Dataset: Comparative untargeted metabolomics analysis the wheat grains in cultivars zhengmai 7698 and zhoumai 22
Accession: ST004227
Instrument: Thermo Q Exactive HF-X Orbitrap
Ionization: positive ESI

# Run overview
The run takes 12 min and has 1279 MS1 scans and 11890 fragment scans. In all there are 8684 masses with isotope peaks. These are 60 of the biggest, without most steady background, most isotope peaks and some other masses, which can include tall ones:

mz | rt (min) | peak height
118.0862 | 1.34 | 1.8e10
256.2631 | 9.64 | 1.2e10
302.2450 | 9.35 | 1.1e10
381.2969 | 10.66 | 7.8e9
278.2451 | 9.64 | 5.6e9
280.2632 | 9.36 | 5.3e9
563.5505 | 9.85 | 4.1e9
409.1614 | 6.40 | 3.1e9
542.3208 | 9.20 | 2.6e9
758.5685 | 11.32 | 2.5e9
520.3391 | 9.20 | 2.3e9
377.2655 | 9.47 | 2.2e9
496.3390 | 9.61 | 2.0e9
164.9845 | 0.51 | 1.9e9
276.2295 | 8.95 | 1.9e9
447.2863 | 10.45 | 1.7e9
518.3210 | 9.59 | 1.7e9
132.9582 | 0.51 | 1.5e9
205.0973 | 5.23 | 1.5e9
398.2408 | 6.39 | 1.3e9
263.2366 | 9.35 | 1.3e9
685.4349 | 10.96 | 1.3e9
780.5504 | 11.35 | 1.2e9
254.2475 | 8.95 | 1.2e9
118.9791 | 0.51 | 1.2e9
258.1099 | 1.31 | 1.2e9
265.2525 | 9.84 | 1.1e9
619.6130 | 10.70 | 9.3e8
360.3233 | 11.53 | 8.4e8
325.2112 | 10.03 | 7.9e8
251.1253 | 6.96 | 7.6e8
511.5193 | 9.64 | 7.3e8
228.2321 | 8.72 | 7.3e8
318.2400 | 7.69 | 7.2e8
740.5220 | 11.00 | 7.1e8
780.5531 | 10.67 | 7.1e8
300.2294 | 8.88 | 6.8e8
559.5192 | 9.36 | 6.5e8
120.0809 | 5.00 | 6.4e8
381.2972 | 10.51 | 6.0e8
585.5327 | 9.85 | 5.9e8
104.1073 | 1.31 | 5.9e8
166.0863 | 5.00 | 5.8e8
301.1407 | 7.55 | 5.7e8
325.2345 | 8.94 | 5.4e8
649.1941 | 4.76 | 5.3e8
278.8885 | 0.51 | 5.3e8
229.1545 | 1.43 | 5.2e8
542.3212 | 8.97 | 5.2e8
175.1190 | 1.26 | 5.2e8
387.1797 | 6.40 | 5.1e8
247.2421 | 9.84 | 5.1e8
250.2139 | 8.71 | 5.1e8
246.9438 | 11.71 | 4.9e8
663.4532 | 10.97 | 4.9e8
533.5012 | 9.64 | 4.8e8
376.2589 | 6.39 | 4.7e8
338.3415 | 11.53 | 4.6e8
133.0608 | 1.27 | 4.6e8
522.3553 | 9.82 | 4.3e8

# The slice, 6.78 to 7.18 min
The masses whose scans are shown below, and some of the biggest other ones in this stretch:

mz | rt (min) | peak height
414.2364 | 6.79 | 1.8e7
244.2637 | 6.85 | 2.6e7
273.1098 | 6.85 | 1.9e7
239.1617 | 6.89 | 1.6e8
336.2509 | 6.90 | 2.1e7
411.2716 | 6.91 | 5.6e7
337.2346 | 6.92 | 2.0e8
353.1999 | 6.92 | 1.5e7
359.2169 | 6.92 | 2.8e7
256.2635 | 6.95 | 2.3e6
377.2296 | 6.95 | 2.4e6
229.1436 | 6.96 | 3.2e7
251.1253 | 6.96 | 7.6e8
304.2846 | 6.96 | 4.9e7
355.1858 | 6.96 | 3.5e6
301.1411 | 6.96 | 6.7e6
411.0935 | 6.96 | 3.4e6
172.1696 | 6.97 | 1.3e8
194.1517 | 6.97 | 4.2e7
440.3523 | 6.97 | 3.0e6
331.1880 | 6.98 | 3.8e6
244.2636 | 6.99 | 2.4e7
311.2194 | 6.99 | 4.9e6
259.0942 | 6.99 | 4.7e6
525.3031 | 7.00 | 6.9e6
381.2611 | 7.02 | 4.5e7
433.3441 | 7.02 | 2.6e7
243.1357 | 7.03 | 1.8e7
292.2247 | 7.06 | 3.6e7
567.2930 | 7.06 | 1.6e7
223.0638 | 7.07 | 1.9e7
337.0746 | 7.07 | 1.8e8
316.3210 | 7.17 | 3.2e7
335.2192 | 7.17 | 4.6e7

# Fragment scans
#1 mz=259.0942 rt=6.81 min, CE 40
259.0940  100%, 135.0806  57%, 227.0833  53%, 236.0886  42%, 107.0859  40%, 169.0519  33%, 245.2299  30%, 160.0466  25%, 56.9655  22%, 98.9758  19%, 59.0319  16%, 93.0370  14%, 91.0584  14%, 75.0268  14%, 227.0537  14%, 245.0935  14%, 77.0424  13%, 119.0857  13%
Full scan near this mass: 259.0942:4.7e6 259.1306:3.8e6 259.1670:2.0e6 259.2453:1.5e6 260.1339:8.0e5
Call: The ion is C13H16NaO4+. Another ion of the same compound would help confirm this. The spectrum may be mixed.

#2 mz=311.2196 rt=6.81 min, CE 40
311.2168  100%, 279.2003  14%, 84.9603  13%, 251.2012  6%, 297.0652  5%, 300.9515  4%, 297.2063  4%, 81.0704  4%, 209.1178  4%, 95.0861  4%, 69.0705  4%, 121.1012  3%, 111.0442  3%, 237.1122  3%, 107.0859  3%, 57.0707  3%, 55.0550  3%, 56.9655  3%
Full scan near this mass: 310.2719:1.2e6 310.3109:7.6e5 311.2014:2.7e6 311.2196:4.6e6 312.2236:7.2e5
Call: Small ions: 111.0442 C6H7O2+, 107.0859 C8H11+, 95.0861 C7H11+, 81.0704 C6H9+, 69.0705 C5H9+. No confident formula. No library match.

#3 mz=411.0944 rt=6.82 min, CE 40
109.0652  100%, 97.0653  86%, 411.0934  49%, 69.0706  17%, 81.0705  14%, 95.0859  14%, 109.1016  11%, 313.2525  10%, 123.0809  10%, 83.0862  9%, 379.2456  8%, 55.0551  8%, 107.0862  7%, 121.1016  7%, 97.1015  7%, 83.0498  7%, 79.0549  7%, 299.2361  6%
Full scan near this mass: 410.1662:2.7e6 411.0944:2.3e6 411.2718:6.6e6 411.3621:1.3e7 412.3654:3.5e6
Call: Small ions: 109.0652 C7H9O+, 97.0653 C6H9O+, 95.0859 C7H11+, 81.0705 C6H9+, 69.0706 C5H9+. No confident formula. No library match. The spectrum may be mixed.

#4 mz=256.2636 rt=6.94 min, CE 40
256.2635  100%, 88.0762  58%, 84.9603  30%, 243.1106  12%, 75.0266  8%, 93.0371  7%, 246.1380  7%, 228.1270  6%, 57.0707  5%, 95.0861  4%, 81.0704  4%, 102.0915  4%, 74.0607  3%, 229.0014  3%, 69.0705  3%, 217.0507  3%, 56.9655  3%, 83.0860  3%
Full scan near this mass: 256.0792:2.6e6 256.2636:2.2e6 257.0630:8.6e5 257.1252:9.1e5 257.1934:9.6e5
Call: Assigned product ions: 95.0861 C7H11+, 88.0762 C4H10NO+, 81.0704 C6H9+, 57.0707 C4H9+. [M+H]+ of C16H33NO; a weak lead is Palmitamide, CCCCCCCCCCCCCCCC(N)=O or something close to it. The spectrum may be mixed.

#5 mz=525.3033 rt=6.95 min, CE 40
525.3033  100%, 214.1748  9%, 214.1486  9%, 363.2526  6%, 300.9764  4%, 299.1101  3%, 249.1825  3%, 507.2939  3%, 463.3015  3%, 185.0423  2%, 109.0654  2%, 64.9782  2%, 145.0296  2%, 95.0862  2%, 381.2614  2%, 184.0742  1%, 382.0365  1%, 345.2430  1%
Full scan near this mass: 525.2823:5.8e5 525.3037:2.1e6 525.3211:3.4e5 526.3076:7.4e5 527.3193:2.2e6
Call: Mass differences fit H2O to 507.2939, C6H10O5 to 363.2526. The ion is C26H46NaO9+. A better scan would help confirm this.

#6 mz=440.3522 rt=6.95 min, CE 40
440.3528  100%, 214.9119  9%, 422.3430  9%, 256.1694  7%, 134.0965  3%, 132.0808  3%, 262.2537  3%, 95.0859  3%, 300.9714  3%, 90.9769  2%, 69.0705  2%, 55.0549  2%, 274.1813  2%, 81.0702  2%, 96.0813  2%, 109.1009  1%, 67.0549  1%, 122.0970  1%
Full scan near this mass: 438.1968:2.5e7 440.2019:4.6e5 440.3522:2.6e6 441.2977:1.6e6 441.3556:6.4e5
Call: Mass differences fit H2O to 422.3430. Ion formula probably C29H46NO2+. A better scan would help confirm this.

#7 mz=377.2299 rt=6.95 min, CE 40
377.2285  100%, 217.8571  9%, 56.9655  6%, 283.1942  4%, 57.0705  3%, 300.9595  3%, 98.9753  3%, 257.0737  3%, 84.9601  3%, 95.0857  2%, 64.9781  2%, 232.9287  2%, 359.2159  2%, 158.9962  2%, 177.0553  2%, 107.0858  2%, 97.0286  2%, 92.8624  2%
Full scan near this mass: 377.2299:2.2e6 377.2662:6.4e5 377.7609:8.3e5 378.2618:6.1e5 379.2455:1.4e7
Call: Small ions: 107.0858 C8H11+, 97.0286 C5H5O2+, 95.0857 C7H11+, 57.0705 C4H9+. No confident formula. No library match.

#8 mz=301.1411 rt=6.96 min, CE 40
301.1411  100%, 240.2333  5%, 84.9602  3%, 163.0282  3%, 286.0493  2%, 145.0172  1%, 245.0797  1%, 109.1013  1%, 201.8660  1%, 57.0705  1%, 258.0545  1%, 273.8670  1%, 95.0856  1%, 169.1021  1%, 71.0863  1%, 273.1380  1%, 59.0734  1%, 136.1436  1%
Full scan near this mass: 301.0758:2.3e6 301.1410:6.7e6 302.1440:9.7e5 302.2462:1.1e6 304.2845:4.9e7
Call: Mass differences fit C4H8 to 245.0797. Ion formula probably C16H22NaO4+. A better scan would help confirm this.

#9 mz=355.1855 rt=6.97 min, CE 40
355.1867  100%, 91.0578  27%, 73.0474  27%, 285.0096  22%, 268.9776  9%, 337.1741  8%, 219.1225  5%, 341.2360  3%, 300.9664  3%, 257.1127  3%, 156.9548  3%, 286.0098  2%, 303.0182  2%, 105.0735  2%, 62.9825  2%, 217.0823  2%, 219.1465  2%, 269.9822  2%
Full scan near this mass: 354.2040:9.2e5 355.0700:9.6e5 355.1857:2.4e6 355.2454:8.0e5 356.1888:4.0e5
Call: Reads as calcium adduct ion (CaC17H33NO2S+).

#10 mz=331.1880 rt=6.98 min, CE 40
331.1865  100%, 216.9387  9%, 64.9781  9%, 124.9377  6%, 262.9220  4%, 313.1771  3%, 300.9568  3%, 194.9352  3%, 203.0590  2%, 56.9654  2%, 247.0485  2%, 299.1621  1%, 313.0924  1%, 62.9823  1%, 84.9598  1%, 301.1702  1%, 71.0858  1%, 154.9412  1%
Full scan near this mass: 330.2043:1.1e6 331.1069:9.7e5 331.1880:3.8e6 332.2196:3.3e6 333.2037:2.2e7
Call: Mass differences fit H2O to 313.1771, CH4O to 299.1621. Small ions: 71.0858 C5H11+. No confident formula. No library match.

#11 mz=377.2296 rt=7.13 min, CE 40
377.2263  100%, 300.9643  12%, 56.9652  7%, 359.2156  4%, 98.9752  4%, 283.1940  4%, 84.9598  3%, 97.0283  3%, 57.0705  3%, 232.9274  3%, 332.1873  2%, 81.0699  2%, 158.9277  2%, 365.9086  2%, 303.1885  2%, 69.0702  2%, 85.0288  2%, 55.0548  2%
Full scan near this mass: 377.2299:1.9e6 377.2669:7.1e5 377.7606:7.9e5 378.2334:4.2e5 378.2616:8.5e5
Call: Small ions: 85.0288 C4H5O2+, 81.0699 C6H9+, 69.0702 C5H9+, 57.0705 C4H9+, 55.0548 C4H7+. No confident formula. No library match. The spectrum may be mixed.

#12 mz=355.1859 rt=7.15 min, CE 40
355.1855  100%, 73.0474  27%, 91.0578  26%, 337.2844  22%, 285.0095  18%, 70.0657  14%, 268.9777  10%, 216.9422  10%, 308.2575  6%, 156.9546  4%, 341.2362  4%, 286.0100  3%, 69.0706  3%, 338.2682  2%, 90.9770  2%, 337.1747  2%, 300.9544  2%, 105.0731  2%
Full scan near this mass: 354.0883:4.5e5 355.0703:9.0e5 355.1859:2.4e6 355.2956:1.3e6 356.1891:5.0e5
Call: Likely metal adduct ion. The spectrum may be mixed.

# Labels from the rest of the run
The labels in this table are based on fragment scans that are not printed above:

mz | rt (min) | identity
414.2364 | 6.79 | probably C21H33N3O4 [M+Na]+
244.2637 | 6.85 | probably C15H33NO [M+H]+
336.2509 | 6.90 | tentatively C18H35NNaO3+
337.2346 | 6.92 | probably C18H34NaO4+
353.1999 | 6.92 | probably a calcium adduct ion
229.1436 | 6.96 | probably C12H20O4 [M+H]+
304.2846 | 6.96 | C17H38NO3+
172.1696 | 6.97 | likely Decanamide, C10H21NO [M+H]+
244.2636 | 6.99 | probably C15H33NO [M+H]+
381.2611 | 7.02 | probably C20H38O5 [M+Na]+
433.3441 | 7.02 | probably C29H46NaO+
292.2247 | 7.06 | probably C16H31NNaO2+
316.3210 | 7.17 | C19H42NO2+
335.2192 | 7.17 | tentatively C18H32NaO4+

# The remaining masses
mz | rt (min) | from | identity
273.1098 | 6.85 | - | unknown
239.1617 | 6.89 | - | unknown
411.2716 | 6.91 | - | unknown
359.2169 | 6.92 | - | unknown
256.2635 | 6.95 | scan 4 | tentatively Palmitamide or an isomer, C16H33NO [M+H]+ (the spectrum may be mixed), usually a lab contaminant
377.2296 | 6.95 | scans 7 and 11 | unknown
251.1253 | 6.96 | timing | probably [M+Na]+ of the molecule that gives 229.1436 (C12H20O4)
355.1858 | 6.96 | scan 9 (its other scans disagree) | probably a calcium adduct ion
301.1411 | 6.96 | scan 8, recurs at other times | tentatively C16H22NaO4+ (perhaps background, or a peak's tail)
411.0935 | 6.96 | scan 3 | unknown
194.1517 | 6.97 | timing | probably [M+Na]+ of the molecule that gives 172.1696 (likely Decanamide)
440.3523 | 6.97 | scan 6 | tentatively C29H46NO2+
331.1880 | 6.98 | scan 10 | unknown
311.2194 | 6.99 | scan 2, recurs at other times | unknown (perhaps background, or a peak's tail)
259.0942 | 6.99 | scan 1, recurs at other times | probably C13H16NaO4+ (the spectrum may be mixed) (perhaps background, or a peak's tail)
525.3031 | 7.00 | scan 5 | probably C26H46NaO9+
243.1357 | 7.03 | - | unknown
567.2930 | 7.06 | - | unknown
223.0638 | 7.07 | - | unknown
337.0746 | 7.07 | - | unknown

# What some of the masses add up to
- At 6.96 min, 2 masses probably come from one molecule, C12H20O4: 229.1436 [M+H]+ and 251.1253 [M+Na]+.
- At 6.97 min, 2 masses probably come from one molecule, likely Decanamide (C10H21NO): 172.1696 [M+H]+ and 194.1517 [M+Na]+.